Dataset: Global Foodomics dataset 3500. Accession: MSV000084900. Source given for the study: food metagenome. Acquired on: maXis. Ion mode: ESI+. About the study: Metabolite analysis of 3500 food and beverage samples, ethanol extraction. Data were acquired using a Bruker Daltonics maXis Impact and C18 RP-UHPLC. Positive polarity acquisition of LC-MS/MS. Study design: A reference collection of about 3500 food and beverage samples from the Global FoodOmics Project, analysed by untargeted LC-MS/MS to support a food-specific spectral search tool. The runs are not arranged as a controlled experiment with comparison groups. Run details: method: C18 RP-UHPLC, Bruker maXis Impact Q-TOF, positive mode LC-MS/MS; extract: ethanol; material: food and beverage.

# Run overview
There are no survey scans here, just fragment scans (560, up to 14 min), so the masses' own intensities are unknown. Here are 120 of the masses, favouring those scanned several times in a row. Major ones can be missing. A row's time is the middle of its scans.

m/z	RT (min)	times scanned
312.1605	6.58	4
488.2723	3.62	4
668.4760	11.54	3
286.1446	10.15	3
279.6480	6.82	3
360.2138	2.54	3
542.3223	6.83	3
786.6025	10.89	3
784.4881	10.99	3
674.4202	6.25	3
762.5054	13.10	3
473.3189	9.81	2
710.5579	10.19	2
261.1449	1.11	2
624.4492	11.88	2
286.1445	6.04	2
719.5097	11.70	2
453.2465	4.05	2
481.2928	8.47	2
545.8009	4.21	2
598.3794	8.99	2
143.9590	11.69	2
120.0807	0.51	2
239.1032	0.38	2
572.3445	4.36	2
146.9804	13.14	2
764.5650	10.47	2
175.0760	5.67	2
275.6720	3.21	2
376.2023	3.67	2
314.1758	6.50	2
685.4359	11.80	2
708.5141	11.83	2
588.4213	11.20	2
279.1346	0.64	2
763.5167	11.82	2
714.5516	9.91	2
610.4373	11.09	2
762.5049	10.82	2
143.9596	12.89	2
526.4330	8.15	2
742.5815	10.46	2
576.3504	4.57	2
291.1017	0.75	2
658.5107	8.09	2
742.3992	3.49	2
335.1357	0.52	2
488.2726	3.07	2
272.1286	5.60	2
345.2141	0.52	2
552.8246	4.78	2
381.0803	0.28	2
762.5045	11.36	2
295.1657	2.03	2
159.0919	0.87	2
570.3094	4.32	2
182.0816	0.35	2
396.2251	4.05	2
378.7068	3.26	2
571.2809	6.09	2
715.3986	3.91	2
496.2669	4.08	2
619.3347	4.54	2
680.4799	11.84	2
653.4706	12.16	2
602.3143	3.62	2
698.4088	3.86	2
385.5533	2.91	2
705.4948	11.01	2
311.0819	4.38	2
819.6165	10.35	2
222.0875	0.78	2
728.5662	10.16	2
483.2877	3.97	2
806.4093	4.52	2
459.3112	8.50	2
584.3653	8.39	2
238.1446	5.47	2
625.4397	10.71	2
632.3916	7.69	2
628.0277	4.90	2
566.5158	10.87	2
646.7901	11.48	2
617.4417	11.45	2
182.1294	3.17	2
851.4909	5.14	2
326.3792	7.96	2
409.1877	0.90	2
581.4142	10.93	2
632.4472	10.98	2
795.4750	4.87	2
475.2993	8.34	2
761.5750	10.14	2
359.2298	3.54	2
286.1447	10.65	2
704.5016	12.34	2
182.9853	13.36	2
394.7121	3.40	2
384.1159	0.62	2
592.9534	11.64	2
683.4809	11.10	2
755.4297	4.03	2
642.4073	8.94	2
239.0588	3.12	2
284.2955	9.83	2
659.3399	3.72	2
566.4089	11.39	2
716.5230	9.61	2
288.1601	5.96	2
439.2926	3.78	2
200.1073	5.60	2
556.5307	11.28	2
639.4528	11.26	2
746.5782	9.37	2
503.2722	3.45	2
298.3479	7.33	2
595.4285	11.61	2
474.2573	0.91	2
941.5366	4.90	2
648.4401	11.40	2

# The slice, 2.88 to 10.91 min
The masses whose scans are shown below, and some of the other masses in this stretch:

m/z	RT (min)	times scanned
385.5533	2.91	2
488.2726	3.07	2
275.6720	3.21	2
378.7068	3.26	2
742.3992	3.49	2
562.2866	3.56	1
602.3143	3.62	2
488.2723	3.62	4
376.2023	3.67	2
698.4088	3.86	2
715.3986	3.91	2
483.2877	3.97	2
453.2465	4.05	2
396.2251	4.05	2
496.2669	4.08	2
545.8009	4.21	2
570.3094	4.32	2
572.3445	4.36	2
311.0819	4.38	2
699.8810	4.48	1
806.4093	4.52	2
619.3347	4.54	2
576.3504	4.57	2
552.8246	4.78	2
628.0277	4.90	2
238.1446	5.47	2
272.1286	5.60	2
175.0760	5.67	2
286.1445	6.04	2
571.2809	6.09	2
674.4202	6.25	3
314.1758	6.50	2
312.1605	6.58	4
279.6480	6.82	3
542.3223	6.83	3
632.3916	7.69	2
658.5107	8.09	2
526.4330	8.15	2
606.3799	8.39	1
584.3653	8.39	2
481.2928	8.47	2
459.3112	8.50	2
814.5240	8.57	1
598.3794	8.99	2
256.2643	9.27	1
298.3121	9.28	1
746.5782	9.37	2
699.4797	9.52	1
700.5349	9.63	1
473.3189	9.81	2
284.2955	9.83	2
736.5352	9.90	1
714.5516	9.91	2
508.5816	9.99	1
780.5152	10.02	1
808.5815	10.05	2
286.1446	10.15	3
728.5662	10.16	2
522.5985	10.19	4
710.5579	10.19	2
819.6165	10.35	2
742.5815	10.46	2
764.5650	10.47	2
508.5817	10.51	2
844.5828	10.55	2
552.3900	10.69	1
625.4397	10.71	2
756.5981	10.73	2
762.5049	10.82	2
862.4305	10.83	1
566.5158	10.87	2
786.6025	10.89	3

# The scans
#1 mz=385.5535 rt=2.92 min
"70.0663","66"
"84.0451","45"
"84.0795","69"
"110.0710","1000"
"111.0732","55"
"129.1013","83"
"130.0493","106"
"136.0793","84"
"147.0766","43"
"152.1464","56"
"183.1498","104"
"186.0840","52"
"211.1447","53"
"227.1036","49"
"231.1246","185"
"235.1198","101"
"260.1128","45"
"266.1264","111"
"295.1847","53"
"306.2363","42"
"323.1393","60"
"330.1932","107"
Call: By mass alone: 130.0493 C5H8NO3+, 110.0710 C5H8N3+. No formula scored well. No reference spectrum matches.

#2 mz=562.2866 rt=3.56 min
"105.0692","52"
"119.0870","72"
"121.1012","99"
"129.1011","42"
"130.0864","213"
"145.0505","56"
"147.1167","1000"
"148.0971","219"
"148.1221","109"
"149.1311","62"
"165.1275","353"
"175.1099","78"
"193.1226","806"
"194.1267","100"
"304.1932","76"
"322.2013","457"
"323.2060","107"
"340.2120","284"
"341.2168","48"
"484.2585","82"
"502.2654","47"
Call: Tentative composition C26H44NO12+. (p = 0.72)

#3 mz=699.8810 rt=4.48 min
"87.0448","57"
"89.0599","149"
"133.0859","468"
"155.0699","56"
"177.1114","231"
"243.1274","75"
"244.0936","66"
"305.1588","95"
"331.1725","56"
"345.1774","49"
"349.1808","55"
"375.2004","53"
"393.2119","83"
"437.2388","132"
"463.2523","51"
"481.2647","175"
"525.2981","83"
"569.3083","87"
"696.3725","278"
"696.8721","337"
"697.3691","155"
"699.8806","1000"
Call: By mass alone: 89.0599 C4H9O2+, 87.0448 C4H7O2+. No formula scored well. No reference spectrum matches.

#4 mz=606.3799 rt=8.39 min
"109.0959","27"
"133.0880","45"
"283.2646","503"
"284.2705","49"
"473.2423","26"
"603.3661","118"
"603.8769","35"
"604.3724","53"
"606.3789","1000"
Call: Candidate ion formulas, none certain: C37H52NO6+, score 0.21. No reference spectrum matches.

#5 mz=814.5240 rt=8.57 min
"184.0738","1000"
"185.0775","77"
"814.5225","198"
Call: Tentative composition C43H77NO11P+. (p = 0.68) Likely class: Glycerophospholipids.

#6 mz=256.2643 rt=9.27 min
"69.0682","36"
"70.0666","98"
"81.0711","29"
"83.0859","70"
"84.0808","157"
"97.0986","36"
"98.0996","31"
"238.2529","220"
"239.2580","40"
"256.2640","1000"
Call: Losses from the precursor: H2O to 238.2529. Likely formula C16H33NO ([M+H]+, ion C16H34NO+). This scan alone may not settle the call. (p = 0.78)

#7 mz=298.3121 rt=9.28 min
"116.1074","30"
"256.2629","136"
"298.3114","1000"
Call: Assigned ions: 256.2629 C16H34NO+, 116.1074 C6H14NO+. Likely formula C19H39NO ([M+H]+, ion C19H40NO+). (p = 0.93)

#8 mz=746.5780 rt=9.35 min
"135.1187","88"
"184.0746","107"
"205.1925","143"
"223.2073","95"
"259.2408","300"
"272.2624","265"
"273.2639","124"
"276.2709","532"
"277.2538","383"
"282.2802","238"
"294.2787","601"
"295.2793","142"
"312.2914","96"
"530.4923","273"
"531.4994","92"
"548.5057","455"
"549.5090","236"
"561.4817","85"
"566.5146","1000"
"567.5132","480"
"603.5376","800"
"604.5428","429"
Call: Likely formula C41H79NO10 ([M+H]+, ion C41H80NO10+). (p = 0.95) Likely class: Sphingolipids.

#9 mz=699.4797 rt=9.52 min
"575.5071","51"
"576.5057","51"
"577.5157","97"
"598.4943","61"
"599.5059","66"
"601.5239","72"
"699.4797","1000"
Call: Tentative composition C39H70O8P+. The selected precursor is its M+2 isotope peak.

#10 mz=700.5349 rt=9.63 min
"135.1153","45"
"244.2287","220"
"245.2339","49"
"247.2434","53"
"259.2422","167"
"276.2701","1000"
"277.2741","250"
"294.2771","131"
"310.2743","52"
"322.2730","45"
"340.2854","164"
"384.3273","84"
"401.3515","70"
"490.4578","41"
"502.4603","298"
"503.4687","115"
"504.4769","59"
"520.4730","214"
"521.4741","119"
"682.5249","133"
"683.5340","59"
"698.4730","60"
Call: Losses from the precursor: H2O to 682.5249. Ion formula C39H74NO9+; adduct and structure open.

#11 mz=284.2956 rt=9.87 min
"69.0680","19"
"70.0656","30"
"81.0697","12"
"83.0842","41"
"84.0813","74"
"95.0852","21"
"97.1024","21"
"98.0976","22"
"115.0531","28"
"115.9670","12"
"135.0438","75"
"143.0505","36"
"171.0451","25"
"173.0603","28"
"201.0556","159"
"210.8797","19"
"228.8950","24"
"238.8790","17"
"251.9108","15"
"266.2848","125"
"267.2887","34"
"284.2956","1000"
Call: Losses from the precursor: H2O to 266.2848. Ion formula C18H38NO+; adduct and structure open. This scan alone may not settle the call.

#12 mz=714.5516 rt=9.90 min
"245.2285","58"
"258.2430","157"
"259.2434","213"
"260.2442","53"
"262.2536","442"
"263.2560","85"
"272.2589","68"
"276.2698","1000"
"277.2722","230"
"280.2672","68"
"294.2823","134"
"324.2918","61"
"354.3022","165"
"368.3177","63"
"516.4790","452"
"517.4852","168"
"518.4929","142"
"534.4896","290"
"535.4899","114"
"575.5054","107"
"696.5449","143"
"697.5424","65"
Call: Fragments: 534.4896 C34H64NO3+, 516.4790 C34H62NO2+, 276.2698 C19H34N+, 262.2536 C18H32N+. Likely formula C40H75NO9 ([M+H]+, ion C40H76NO9+). (p = 0.98) Likely class: Sphingolipids.

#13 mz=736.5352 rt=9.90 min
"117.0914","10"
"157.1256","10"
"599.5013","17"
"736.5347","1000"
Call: Appears at about the same time as scan 12, and together they fit one molecule, C40H75NO9, as [M+H]+ there and [M+Na]+ here. Probably HexCer 34:2;O3, C40H75NO9, as [M+Na]+. This ion alone may not settle the call. (p = 0.89)

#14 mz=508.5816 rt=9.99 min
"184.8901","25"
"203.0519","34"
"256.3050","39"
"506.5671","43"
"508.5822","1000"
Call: Tentative composition C35H74N+.

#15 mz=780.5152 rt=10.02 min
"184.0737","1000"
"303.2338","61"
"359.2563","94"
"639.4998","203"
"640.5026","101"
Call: Tentative composition C43H75NO9P+. (p = 0.79)

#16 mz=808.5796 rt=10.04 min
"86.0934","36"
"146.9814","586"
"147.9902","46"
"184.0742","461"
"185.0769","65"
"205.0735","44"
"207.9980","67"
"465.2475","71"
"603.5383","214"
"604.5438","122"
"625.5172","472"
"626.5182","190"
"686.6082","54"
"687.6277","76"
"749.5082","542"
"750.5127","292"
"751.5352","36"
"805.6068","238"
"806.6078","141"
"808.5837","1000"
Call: Fragments: 749.5082 C41H75NaO8P+, 146.9814 C2H5NaO4P+. Tentative: PC 36:2 (C44H84NO8P, [M+Na]+). Only the total of carbons and double bonds is known. (phosphatidylcholine)

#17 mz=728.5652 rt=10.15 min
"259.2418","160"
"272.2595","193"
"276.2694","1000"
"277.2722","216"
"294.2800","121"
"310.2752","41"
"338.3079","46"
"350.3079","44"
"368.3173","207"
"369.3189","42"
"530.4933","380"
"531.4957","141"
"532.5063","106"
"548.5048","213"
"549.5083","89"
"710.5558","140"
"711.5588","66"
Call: Assigned product ions: 548.5048 C35H66NO3+, 530.4933 C35H64NO2+, 368.3173 C22H42NO3+, 276.2694 C19H34N+. [M+H]+ of HexCer 35:2;O3, C41H77NO9. (p = 0.96)

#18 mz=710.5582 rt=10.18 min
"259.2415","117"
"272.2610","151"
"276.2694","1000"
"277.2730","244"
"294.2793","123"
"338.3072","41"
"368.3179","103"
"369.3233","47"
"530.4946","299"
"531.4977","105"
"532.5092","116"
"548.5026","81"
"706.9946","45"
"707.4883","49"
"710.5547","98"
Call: Elutes with scan 17, and the two masses fit one molecule, C41H77NO9, as [M+H]+ there and [M+H-H2O]+ here. The ion is then C41H76NO8+.

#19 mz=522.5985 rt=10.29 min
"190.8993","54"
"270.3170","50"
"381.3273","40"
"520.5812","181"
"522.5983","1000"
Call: Ion formula C36H76N+; adduct and structure open.

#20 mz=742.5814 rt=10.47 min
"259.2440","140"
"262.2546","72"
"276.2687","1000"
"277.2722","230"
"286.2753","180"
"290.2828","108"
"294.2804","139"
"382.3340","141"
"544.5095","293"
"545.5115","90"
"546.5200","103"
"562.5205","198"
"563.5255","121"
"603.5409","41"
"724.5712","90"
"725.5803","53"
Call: [M+H]+ of HexCer 36:2;O3, C42H79NO9. (p = 0.95)

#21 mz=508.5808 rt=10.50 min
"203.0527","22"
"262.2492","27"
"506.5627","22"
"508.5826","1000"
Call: Ion formula C35H74N+; adduct and structure open. This scan alone may not settle the call.

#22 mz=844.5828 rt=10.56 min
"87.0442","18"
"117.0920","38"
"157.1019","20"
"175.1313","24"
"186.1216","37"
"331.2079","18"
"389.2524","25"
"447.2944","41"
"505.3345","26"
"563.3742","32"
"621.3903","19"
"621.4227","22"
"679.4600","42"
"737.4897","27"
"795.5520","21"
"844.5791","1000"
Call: Tentative composition C47H84NNaO8P+. This ion alone may not settle the call.

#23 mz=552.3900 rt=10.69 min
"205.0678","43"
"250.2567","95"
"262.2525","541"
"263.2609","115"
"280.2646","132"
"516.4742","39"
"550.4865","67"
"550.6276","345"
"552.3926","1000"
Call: Tentative composition C31H54NO7+. (p = 0.50)

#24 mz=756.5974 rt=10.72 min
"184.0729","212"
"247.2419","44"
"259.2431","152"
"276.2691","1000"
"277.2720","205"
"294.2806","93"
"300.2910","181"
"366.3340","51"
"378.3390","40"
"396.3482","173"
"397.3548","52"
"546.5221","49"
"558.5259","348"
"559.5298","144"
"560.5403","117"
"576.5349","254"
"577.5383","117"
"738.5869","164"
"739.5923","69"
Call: Assigned product ions: 738.5869 C43H80NO8+, 576.5349 C37H70NO3+, 558.5259 C37H68NO2+, 396.3482 C24H46NO3+, 300.2910 C18H38NO2+, 276.2691 C19H34N+. Likely formula C43H81NO9 ([M+H]+, ion C43H82NO9+). (p = 0.98) Likely class: Sphingolipids.

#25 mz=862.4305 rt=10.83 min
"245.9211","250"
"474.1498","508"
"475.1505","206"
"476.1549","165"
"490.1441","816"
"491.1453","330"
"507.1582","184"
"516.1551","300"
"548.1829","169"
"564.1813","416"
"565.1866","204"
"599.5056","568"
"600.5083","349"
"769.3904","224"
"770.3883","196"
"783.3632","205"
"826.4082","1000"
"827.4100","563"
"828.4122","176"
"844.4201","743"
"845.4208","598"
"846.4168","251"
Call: Losses from the precursor: H2O to 844.4201, 2 H2O to 826.4082. Fragment formulas: 826.4082 C50H56N3O8+, 490.1441 C22H24N3O10+. Tentative composition C50H60N3O10+. (p = 0.76)

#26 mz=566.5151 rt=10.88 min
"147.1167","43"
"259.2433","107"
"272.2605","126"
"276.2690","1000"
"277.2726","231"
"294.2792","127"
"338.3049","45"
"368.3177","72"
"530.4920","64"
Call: Probably Cer 35:2;O3, C35H67NO4, as [M+H]+. (p = 0.81)

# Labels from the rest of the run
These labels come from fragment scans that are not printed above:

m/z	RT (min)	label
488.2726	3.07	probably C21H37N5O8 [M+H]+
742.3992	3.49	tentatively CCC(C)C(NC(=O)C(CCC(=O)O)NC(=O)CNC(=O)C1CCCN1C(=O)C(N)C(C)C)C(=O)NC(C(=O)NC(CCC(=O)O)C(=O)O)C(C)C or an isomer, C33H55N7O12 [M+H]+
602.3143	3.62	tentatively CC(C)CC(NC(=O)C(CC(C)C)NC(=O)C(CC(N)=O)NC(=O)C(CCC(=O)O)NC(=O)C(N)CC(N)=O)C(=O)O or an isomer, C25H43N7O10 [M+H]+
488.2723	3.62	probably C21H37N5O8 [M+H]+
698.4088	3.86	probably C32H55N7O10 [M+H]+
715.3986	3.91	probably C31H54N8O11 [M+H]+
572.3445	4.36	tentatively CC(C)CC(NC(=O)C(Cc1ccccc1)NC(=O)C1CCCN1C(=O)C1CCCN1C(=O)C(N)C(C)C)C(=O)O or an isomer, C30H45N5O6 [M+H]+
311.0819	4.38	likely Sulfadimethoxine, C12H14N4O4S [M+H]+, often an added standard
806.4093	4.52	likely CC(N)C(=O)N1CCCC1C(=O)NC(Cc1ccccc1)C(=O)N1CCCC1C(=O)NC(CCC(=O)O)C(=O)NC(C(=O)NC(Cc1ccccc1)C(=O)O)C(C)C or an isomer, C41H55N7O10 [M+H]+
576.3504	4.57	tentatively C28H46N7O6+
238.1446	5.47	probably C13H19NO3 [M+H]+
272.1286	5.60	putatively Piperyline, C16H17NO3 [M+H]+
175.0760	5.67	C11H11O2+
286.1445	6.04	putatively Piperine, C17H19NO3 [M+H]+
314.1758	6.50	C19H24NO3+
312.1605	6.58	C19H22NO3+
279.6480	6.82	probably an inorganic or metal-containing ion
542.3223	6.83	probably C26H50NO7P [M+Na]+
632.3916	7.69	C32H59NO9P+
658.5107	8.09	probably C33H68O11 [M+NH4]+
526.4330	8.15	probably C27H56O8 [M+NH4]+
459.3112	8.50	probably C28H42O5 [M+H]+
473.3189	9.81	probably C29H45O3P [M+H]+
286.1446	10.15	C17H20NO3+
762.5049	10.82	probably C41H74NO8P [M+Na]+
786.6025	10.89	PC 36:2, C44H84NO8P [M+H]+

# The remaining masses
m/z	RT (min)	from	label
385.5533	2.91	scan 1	unknown
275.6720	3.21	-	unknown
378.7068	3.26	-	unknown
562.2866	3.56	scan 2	tentatively C26H44NO12+
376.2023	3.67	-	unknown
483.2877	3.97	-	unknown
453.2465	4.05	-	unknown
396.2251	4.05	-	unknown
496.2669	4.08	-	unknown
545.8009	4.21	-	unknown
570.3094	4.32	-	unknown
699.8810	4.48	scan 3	unknown
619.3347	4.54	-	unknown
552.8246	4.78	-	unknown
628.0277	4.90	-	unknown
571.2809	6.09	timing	probably [2M+H]+ of the molecule that gives 286.1445 (putatively Piperine)
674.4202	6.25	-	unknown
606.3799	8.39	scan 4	unknown
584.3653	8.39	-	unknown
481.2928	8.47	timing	probably [M+Na]+ of the molecule that gives 459.3112 (C28H42O5)
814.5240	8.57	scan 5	tentatively C43H77NO11P+
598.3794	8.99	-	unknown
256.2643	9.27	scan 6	probably C16H33NO [M+H]+
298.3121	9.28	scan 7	probably C19H39NO [M+H]+
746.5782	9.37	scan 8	probably C41H79NO10 [M+H]+
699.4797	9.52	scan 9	perhaps an isotope peak of C39H70O8P+
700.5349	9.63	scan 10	probably C39H74NO9+
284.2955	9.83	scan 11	probably C18H38NO+
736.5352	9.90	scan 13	likely HexCer 34:2;O3, C40H75NO9 [M+Na]+
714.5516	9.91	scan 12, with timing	probably [M+H]+ of the molecule that gives 736.5352 (likely HexCer 34:2;O3)
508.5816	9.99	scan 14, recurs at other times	tentatively C35H74N+ (perhaps background, or a peak's tail)
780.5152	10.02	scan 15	tentatively C43H75NO9P+
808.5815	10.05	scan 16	tentatively PC 36:2 or an isomer, C44H84NO8P [M+Na]+
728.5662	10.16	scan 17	HexCer 35:2;O3, C41H77NO9 [M+H]+
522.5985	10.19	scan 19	probably C36H76N+
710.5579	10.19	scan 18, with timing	probably [M+H-H2O]+ of the molecule that gives 728.5662 (HexCer 35:2;O3)
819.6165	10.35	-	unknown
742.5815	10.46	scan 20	HexCer 36:2;O3, C42H79NO9 [M+H]+
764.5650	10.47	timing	probably [M+Na]+ of the molecule that gives 742.5815 (HexCer 36:2;O3)
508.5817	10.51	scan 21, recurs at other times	probably C35H74N+ (perhaps background, or a peak's tail)
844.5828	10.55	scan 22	tentatively C47H84NNaO8P+
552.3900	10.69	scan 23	tentatively C31H54NO7+
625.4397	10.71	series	likely a PEG-type polymer or detergent, in a series with steps of C2H4O
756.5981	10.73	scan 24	probably C43H81NO9 [M+H]+
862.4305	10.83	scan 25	tentatively C50H60N3O10+
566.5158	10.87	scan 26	likely Cer 35:2;O3, C35H67NO4 [M+H]+

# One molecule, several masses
- At 6.04 min, 2 masses probably come from one molecule, putatively Piperine (C17H19NO3): 286.1445 [M+H]+ and 571.2809 [2M+H]+.
- At 8.50 min, 2 masses probably come from one molecule, C28H42O5: 459.3112 [M+H]+ and 481.2928 [M+Na]+.
- At 9.90 min, 2 masses probably come from one molecule, likely HexCer 34:2;O3 (C40H75NO9): 736.5352 [M+Na]+ and 714.5516 [M+H]+.
- At 10.16 min, 2 masses probably come from one molecule, HexCer 35:2;O3 (C41H77NO9): 728.5662 [M+H]+ and 710.5579 [M+H-H2O]+.
- At 10.46 min, 2 masses probably come from one molecule, HexCer 36:2;O3 (C42H79NO9): 742.5815 [M+H]+ and 764.5650 [M+Na]+.